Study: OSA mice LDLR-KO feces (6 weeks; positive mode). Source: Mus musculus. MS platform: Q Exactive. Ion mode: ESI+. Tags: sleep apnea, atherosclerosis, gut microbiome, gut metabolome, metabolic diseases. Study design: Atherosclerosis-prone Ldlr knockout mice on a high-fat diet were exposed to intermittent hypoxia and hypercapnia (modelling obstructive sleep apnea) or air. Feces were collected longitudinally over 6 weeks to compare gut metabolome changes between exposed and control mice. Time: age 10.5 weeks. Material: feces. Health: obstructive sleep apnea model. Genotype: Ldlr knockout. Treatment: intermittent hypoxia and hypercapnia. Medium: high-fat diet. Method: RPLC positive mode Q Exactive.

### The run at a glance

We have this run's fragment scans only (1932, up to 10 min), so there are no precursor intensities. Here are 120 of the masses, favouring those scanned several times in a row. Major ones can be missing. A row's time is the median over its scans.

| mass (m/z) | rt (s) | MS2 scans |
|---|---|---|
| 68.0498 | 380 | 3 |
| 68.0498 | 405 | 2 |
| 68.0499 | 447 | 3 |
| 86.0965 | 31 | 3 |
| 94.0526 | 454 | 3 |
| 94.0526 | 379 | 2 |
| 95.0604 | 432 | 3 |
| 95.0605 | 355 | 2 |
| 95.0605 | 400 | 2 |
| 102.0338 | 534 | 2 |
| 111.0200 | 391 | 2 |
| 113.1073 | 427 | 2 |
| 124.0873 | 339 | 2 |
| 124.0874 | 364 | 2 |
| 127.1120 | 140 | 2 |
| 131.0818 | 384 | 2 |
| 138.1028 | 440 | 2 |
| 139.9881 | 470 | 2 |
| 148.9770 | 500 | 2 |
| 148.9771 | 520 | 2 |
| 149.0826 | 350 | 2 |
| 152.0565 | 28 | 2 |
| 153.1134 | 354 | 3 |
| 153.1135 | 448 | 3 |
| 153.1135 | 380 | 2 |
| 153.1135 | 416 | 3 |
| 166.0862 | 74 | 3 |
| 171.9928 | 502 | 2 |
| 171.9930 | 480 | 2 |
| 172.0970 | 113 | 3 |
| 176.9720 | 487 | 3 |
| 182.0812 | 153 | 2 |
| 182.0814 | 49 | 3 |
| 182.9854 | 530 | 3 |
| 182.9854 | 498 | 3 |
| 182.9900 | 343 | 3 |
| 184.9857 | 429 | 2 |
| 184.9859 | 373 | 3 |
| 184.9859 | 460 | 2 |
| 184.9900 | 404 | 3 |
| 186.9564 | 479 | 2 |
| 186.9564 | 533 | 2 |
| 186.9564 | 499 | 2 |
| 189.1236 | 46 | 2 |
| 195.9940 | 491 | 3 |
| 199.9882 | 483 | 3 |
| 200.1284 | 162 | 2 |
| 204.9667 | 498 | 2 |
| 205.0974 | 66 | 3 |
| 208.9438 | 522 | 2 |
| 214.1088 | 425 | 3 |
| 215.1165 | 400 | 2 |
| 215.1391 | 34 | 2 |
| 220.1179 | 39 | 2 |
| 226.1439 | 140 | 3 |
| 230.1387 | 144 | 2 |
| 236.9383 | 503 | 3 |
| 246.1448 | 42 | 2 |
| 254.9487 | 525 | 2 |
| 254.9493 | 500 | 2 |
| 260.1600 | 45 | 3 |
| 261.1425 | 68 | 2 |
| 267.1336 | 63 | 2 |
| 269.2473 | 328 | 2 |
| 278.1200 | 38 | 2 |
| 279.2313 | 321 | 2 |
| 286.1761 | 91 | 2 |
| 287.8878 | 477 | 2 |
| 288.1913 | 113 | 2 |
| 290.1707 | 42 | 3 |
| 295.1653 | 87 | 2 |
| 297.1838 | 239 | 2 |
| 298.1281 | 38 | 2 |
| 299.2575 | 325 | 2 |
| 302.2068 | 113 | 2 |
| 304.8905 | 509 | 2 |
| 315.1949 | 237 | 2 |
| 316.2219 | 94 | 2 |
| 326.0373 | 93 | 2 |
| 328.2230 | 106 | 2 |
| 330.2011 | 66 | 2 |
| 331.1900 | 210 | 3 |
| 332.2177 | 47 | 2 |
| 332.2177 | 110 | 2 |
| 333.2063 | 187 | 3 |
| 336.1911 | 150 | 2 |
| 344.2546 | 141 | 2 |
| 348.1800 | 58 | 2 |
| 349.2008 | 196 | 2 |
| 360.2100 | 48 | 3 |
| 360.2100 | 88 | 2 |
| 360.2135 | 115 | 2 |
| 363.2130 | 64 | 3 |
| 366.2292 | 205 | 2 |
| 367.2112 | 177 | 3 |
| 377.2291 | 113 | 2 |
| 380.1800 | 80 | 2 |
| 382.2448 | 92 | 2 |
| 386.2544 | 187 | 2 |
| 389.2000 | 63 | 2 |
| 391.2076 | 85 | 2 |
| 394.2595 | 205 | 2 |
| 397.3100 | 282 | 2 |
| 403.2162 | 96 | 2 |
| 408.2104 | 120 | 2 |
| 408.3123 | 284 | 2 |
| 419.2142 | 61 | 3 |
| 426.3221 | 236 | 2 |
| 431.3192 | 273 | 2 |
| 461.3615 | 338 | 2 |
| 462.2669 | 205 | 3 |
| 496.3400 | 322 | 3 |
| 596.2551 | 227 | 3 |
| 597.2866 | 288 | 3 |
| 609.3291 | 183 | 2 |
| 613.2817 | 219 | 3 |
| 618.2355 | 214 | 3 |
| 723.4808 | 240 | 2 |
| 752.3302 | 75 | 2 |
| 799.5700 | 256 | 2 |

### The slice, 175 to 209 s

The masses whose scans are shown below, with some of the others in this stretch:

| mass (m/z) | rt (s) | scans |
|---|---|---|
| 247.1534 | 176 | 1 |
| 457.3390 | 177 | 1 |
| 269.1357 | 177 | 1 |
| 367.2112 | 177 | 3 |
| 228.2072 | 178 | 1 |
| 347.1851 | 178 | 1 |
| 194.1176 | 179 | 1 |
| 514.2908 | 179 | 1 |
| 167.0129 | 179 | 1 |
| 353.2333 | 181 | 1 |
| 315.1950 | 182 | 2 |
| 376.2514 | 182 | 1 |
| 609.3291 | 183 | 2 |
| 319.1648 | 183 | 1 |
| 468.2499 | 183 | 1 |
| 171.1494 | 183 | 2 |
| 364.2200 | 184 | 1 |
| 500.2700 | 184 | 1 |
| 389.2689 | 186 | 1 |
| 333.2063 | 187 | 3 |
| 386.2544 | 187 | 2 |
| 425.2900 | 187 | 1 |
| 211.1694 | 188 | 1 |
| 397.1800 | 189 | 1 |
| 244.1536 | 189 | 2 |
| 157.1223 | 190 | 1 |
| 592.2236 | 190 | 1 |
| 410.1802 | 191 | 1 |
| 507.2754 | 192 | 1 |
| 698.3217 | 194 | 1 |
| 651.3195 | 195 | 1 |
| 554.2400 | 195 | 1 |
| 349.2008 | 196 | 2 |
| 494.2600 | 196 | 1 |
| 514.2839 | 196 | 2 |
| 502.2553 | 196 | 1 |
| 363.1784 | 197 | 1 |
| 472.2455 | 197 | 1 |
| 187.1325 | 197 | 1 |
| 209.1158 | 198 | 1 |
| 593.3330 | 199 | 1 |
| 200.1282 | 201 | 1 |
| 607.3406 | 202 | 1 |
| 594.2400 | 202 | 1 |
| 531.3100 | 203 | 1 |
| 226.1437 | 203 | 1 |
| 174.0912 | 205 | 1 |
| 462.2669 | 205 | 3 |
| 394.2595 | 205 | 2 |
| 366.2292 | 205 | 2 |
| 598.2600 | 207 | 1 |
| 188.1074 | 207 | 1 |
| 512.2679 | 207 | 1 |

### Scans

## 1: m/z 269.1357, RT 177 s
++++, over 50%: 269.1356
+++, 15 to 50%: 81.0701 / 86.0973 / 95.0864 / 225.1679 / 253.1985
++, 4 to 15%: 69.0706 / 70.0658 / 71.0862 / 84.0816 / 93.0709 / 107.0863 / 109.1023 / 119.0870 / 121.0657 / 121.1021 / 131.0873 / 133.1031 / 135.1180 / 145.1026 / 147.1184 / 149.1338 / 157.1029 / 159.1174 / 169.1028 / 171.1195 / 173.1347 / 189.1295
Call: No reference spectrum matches. No confident formula. Fragments with one fitting formula: 159.1174 C12H15+, 107.0863 C8H11+, 95.0864 C7H11+, 93.0709 C7H9+, 81.0701 C6H9+, 71.0862 C5H11+, 70.0658 C4H8N+, 69.0706 C5H9+.

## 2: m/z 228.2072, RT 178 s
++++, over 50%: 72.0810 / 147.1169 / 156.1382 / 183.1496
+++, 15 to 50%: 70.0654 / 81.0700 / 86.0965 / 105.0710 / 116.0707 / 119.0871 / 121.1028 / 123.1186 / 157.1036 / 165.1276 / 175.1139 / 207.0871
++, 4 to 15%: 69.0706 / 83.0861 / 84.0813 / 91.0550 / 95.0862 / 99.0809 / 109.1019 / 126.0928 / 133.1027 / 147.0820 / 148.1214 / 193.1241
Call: Best ion formula, uncertain: C12H26N3O+. The call may need more than this one scan.
Peak assignments: 69.0706 = C5H9+ loss of C7H17N3O; 70.0654 = C4H8N+ loss of C8H18N2O; 72.0810 = C4H10N+ loss of C8H16N2O; 81.0700 = C6H9+ loss of C6H17N3O; 83.0861 = C6H11+ loss of C6H15N3O; 84.0813 = C5H10N+ loss of C7H16N2O; 86.0965 = C5H12N+ loss of C7H14N2O; 91.0550 = C7H7+; 95.0862 = C7H11+ loss of C5H15N3O; 99.0809 = C6H11O+ loss of C6H15N3; 109.1019 = C8H13+ loss of C4H13N3O; 156.1382 = C9H18NO+ loss of C3H8N2; 183.1496 = C10H19N2O+ loss of C2H7N

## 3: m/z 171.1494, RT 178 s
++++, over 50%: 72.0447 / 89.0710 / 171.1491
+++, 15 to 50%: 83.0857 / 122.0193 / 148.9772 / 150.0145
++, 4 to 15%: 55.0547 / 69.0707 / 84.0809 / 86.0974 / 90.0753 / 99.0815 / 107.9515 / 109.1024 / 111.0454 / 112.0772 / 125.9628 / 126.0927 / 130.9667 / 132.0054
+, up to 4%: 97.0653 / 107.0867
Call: Tentatively 3-Cyclohexyl-1,1-dimethylurea, CN(C)C(=O)NC1CCCCC1 (C9H18N2O, [M+H]+).
Candidates for C9H18N2O [M+H]+, with the chance of each: 3-Cyclohexyl-1,1-dimethylurea, CN(C)C(=O)NC1CCCCC1: 0.61; none of these: 0.39
Peak assignments: 55.0547 = C4H7+ loss of C5H12N2O; 69.0707 = C5H9+ loss of C4H10N2O; 72.0447 = C3H6NO+ loss of C6H13N; 83.0857 = C6H11+ loss of C3H8N2O; 84.0809 = C5H10N+ loss of C4H9NO; 86.0974 = C5H12N+ loss of C4H7NO; 89.0710 = C3H9N2O+ loss of C6H10; 97.0653 = C6H9O+ loss of C3H10N2; 171.1491 = C9H19N2O+ (precursor)

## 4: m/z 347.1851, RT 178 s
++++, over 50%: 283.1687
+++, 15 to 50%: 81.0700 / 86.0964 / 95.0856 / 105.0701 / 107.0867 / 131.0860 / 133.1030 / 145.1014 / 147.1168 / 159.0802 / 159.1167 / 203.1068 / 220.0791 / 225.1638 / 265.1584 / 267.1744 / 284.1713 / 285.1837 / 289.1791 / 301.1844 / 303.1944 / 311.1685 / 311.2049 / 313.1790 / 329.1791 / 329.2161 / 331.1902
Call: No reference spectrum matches. No confident formula. Neutral losses: CO2 to 303.1944, CH2O2 + H2O to 283.1687. Fragments with one fitting formula: 159.1167 C12H15+, 147.1168 C11H15+, 145.1014 C11H13+, 131.0860 C10H11+, 105.0701 C8H9+, 95.0856 C7H11+, 86.0964 C5H12N+, 81.0700 C6H9+.

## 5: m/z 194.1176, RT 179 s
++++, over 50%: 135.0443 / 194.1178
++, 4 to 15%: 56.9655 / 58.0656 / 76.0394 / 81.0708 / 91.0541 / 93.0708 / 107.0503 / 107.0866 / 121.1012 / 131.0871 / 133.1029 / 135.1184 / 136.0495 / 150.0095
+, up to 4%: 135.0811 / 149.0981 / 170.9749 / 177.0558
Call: Likely formula C11H15NO2 ([M+H]+, ion C11H16NO2+).
Peak assignments: 58.0656 = C3H8N+ loss of C8H8O2; 76.0394 = C2H6NO2+ loss of C9H10; 81.0708 = C6H9+ loss of C5H7NO2; 91.0541 = C7H7+ loss of C4H9NO2; 93.0708 = C7H9+ loss of C4H7NO2; 107.0866 = C8H11+ loss of C3H5NO2; 121.1012 = C9H13+ loss of C2H3NO2; 135.0443 = C8H7O2+ loss of C3H9N; 135.0811 = C9H11O+ loss of C2H5NO; 194.1178 = C11H16NO2+ (precursor)

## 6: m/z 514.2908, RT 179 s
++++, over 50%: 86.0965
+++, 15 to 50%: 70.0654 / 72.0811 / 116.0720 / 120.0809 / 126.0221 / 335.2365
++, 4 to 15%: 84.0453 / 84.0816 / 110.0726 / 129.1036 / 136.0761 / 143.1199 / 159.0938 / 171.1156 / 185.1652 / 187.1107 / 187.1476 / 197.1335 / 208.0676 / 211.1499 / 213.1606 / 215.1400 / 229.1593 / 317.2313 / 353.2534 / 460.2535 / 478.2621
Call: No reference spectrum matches. No confident formula. Fragments with one fitting formula: 136.0761 C8H10NO+, 120.0809 C8H10N+, 86.0965 C5H12N+, 84.0816 C5H10N+, 84.0453 C4H6NO+, 72.0811 C4H10N+, 70.0654 C4H8N+.

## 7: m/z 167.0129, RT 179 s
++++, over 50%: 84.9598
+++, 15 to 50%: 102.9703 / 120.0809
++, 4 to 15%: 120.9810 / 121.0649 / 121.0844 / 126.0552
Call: Reads as calcium adduct ion (CaC5H7N2O2+). This scan alone may not settle the call.

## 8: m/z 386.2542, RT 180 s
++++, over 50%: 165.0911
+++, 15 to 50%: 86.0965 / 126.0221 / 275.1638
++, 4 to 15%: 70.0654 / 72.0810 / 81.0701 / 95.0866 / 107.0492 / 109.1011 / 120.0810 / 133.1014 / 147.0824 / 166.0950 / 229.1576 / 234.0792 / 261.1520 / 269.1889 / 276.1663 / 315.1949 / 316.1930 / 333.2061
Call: Best ion formula, uncertain: C20H36NO6+.
Peak assignments: 81.0701 = C6H9+; 95.0866 = C7H11+; 107.0492 = C7H7O+; 109.1011 = C8H13+; 133.1014 = C10H13+; 165.0911 = C10H13O2+; 269.1889 = C19H25O+; 275.1638 = C17H23O3+; 315.1949 = C20H27O3+; 333.2061 = C20H29O4+ loss of 2 H2O + NH3

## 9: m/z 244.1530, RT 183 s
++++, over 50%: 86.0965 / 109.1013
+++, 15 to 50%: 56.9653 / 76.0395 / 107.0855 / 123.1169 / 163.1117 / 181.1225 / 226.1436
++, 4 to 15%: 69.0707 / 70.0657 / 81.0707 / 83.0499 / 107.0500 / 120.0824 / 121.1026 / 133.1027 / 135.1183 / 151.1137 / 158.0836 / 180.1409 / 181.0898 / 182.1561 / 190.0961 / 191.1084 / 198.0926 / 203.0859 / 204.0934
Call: The ion is C12H22NO4+. Class: Carboxylic acids and derivatives.
Peak assignments: 69.0707 = C5H9+ loss of C7H13NO4; 70.0657 = C4H8N+ loss of C8H14O4; 76.0395 = C2H6NO2+ loss of C10H16O2; 81.0707 = C6H9+ loss of C6H13NO4; 83.0499 = C5H7O+ loss of C7H15NO3; 86.0965 = C5H12N+ loss of C7H10O4; 107.0500 = C7H7O+; 107.0855 = C8H11+ loss of C4H11NO4; 109.1013 = C8H13+ loss of C4H9NO4; 123.1169 = C9H15+ loss of C3H7NO4; 163.1117 = C11H15O+; 181.1225 = C11H17O2+ loss of CH5NO2; 226.1436 = C12H20NO3+ loss of H2O

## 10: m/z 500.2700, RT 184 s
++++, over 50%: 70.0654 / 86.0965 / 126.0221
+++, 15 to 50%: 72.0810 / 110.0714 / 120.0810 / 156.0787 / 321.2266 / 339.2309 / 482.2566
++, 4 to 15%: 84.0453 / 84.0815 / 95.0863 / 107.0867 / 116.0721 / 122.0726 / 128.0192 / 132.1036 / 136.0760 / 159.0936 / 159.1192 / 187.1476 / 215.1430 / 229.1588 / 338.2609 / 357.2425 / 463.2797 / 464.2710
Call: Best ion formula, uncertain: C25H42NO7S+.
Peak assignments: 70.0654 = C4H8N+; 72.0810 = C4H10N+; 84.0453 = C4H6NO+; 84.0815 = C5H10N+; 86.0965 = C5H12N+; 95.0863 = C7H11+; 120.0810 = C8H10N+; 126.0221 = C2H8NO3S+; 128.0192 = CH6NO6+; 136.0760 = C8H10NO+; 187.1476 = C14H19+; 215.1430 = C15H19O+; 229.1588 = C16H21O+; 339.2309 = C23H31O2+; 357.2425 = C23H33O3+; 482.2566 = C25H40NO6S+ loss of H2O

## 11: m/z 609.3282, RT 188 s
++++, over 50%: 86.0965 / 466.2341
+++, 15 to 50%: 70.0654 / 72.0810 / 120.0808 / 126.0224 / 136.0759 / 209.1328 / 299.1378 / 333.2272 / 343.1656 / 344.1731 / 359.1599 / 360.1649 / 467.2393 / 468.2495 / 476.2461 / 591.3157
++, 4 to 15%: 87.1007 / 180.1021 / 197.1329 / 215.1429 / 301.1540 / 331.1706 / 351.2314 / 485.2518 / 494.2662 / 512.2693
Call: Likely formula C33H44N4O7 ([M+H]+, ion C33H45N4O7+). Class: Tetrapyrroles and derivatives.
Peak assignments: 70.0654 = C4H8N+; 72.0810 = C4H10N+; 86.0965 = C5H12N+; 120.0808 = C8H10N+; 136.0759 = C8H10NO+; 180.1021 = C10H14NO2+; 197.1329 = C15H17+; 209.1328 = C16H17+; 215.1429 = C15H19O+; 299.1378 = C17H19N2O3+; 301.1540 = C17H21N2O3+; 331.1706 = C23H23O2+; 343.1656 = C19H23N2O4+; 344.1731 = C19H24N2O4+•; 351.2314 = C24H31O2+; 359.1599 = C19H23N2O5+; 466.2341 = C26H32N3O5+ loss of C7H13NO2; 467.2393 = C26H33N3O5+•; 468.2495 = C26H34N3O5+ loss of C7H11NO2; 485.2518 = C28H37O7+ loss of C5H8N4; 494.2662 = C28H36N3O5+ loss of C5H9NO2; 512.2693 = C32H36N2O4+•; 591.3157 = C33H43N4O6+ loss of H2O

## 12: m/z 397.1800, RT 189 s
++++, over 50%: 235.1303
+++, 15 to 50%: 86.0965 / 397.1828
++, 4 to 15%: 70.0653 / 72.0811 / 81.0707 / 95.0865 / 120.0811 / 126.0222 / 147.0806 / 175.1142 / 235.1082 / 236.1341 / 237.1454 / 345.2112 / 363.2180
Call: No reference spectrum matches. No confident formula. Fragments with one fitting formula: 120.0811 C8H10N+, 86.0965 C5H12N+, 72.0811 C4H10N+, 70.0653 C4H8N+.

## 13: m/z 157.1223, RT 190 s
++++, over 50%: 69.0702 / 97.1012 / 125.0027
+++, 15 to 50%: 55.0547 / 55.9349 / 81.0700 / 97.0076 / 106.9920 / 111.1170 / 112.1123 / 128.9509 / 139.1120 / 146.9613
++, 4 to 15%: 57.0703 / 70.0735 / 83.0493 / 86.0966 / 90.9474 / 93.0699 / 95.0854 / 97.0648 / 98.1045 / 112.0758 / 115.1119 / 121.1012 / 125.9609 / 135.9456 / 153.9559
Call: The ion is C9H17O2+.
Peak assignments: 55.0547 = C4H7+ loss of C5H10O2; 57.0703 = C4H9+ loss of C5H8O2; 69.0702 = C5H9+ loss of C4H8O2; 81.0700 = C6H9+ loss of C3H8O2; 83.0493 = C5H7O+ loss of C4H10O; 93.0699 = C7H9+; 95.0854 = C7H11+ loss of C2H6O2; 97.0648 = C6H9O+ loss of C3H8O; 97.1012 = C7H13+ loss of C2H4O2; 111.1170 = C8H15+ loss of CH2O2; 115.1119 = C7H15O+ loss of C2H2O; 121.1012 = C9H13+ loss of 2 H2O; 139.1120 = C9H15O+ loss of H2O

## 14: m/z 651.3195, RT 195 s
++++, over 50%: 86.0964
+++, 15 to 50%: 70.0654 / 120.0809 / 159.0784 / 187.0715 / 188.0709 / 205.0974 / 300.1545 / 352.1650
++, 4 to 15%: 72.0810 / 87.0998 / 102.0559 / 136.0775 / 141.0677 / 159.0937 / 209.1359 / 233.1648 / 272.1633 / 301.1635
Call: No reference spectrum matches. No confident formula. Fragments with one fitting formula: 120.0809 C8H10N+, 86.0964 C5H12N+, 72.0810 C4H10N+, 70.0654 C4H8N+.

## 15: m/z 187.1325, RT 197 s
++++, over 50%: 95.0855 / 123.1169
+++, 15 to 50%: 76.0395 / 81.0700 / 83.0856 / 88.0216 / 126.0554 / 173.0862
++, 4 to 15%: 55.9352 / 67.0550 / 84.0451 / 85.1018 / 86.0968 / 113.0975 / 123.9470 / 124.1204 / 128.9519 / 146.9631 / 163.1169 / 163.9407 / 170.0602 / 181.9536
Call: Likely formula C10H18O3 ([M+H]+, ion C10H19O3+).
Candidates for C10H18O3 [M+H]+, with the chance of each: Cyclobutyrol, CCC(C(=O)O)C1(O)CCCCC1: 0.27; 3-hydroxy-6-pentyloxan-2-one, CCCCCC1CCC(O)C(=O)O1: 0.05; none of these: 0.68
Peak assignments: 67.0550 = C5H7+ loss of C5H12O3; 81.0700 = C6H9+ loss of C4H10O3; 83.0856 = C6H11+ loss of C4H8O3; 85.1018 = C6H13+ loss of C4H6O3; 95.0855 = C7H11+ loss of C3H8O3; 123.1169 = C9H15+ loss of CH2O2 + H2O

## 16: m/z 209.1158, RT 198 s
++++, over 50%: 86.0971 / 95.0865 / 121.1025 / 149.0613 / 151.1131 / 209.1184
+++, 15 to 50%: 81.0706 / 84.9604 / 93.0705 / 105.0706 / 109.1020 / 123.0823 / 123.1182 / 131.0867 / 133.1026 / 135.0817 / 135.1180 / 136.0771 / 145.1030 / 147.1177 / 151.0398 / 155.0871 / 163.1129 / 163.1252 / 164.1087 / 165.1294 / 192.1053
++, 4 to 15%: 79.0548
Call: Comes out with scan 15, and together they fit one molecule, C10H18O3, as [M+H]+ there and [M+Na]+ here. From this scan alone: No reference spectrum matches. No confident formula. Fragments with one fitting formula: 109.1020 C8H13+, 95.0865 C7H11+, 86.0971 C5H12N+, 81.0706 C6H9+, 79.0548 C6H7+.

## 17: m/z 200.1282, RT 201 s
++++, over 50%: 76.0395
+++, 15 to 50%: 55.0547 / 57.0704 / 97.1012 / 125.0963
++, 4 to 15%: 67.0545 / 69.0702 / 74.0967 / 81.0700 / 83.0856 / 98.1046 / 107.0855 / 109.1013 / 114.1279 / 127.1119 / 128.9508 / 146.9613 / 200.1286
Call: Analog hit: 3-hydroxynonanoyl glycine | CCCCCCC(O)CC(=O)NCC(=O)O | [M+H-H2O]+ | delta -14.0157 | -CH2. That gives C10H18NO3+. The formula is firmer than the structure.
Peak assignments: 55.0547 = C4H7+ loss of C6H11NO3; 57.0704 = C4H9+ loss of C6H9NO3; 67.0545 = C5H7+ loss of C5H11NO3; 69.0702 = C5H9+ loss of C5H9NO3; 76.0395 = C2H6NO2+ loss of C8H12O; 81.0700 = C6H9+ loss of C4H9NO3; 83.0856 = C6H11+ loss of C4H7NO3; 97.1012 = C7H13+ loss of C3H5NO3; 107.0855 = C8H11+ loss of C2H7NO3; 109.1013 = C8H13+ loss of C2H5NO3; 125.0963 = C8H13O+ loss of C2H5NO2; 200.1286 = C10H18NO3+ (precursor)

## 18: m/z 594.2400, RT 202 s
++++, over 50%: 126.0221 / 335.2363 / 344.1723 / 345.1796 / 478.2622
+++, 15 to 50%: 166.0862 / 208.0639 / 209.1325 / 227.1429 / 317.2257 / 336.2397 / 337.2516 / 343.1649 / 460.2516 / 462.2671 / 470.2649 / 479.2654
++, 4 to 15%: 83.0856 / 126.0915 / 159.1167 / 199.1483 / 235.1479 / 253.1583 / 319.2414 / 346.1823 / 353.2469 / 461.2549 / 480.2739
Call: The ion is C26H44NO10S2+. Class: Steroids and steroid derivatives.
Peak assignments: 83.0856 = C6H11+; 126.0221 = C2H8NO3S+; 126.0915 = C7H12NO+; 159.1167 = C12H15+; 166.0862 = C9H12NO2+; 199.1483 = C15H19+; 208.0639 = C7H14NO4S+; 209.1325 = C16H17+; 227.1429 = C16H19O+; 235.1479 = C18H19+; 253.1583 = C18H21O+; 317.2257 = C24H29+; 319.2414 = C24H31+; 335.2363 = C24H31O+; 337.2516 = C24H33O+; 353.2469 = C24H33O2+; 460.2516 = C22H38NO9+ loss of C4H6OS2; 478.2622 = C22H40NO10+ loss of C4H4S2

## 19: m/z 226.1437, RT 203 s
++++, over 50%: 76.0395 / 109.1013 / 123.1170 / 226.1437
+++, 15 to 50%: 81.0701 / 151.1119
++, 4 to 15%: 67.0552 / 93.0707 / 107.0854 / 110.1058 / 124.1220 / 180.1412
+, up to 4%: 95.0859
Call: The ion is C12H20NO3+.
Peak assignments: 67.0552 = C5H7+ loss of C7H13NO3; 76.0395 = C2H6NO2+ loss of C10H14O; 81.0701 = C6H9+ loss of C6H11NO3; 93.0707 = C7H9+ loss of C5H11NO3; 95.0859 = C7H11+ loss of C5H9NO3; 107.0854 = C8H11+ loss of C4H9NO3; 109.1013 = C8H13+ loss of C4H7NO3; 123.1170 = C9H15+ loss of C3H5NO3; 151.1119 = C10H15O+ loss of C2H5NO2; 226.1437 = C12H20NO3+ (precursor)

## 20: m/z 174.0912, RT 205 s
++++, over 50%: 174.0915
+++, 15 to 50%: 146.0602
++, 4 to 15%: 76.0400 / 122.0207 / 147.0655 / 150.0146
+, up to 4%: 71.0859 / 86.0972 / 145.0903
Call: Likely formula C11H11NO ([M+H]+, ion C11H12NO+).
Peak assignments: 146.0602 = C9H8NO+ loss of C2H4; 174.0915 = C11H12NO+ (precursor)

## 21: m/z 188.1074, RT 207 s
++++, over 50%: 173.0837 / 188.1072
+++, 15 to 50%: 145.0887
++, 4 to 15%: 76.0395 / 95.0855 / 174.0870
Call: The ion is C12H14NO+.
Peak assignments: 95.0855 = C7H11+ loss of C5H3NO; 145.0887 = C10H11N+•; 173.0837 = C11H11NO+•; 188.1072 = C12H14NO+ (precursor)

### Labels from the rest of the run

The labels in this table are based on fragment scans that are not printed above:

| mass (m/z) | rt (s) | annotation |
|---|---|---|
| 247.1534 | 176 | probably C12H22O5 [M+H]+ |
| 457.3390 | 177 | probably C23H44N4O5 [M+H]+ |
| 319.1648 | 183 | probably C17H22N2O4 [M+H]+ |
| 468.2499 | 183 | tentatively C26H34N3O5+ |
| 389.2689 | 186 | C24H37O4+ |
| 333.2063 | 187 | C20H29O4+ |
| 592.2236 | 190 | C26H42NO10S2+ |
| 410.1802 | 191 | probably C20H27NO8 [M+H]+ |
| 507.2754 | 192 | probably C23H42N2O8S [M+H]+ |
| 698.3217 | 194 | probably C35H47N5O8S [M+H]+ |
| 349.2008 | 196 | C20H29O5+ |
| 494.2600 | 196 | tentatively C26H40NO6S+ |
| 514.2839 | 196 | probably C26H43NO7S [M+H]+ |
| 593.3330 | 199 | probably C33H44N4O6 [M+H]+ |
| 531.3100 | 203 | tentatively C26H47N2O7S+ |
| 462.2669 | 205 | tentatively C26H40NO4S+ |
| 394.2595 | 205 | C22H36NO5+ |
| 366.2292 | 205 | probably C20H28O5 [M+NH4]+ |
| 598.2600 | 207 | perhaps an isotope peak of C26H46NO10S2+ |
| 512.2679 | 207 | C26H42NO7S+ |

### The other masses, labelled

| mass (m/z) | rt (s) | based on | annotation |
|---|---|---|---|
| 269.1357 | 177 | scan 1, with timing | probably [M+Na]+ of the molecule that gives 247.1534 (C12H22O5) |
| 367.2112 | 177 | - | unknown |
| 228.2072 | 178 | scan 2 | tentatively C12H26N3O+ |
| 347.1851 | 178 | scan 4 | unknown |
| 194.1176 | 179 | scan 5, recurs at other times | probably C11H15NO2 [M+H]+ (perhaps background, or a peak's tail) |
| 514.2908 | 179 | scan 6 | unknown |
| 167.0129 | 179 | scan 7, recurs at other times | probably a calcium adduct ion (perhaps background, or a peak's tail) |
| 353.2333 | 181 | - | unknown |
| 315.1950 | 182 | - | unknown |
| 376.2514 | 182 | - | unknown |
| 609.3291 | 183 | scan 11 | probably C33H44N4O7 [M+H]+ |
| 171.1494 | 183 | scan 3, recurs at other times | tentatively 3-Cyclohexyl-1,1-dimethylurea, C9H18N2O [M+H]+ (perhaps background, or a peak's tail) |
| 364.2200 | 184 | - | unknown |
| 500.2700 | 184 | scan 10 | tentatively C25H42NO7S+ |
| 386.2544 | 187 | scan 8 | tentatively C20H36NO6+ |
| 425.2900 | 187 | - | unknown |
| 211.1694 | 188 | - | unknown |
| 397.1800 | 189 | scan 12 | unknown |
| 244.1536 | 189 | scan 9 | C12H22NO4+ |
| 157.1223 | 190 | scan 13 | C9H17O2+ |
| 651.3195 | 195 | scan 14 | unknown |
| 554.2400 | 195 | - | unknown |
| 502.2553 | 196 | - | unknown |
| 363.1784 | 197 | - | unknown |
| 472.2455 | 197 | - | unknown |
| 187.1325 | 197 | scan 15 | probably C10H18O3 [M+H]+ |
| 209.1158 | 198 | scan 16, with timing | probably [M+Na]+ of the molecule that gives 187.1325 (C10H18O3) |
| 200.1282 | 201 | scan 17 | C10H18NO3+ |
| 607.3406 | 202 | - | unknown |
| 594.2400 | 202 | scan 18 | C26H44NO10S2+ |
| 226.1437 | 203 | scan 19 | C12H20NO3+ |
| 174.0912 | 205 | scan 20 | probably C11H11NO [M+H]+ |
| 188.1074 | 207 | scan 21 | C12H14NO+ |

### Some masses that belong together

- At 176 s, 2 masses probably come from one molecule, C12H22O5: 247.1534 [M+H]+ and 269.1357 [M+Na]+.
- At 197 s, 2 masses probably come from one molecule, C10H18O3: 187.1325 [M+H]+ and 209.1158 [M+Na]+.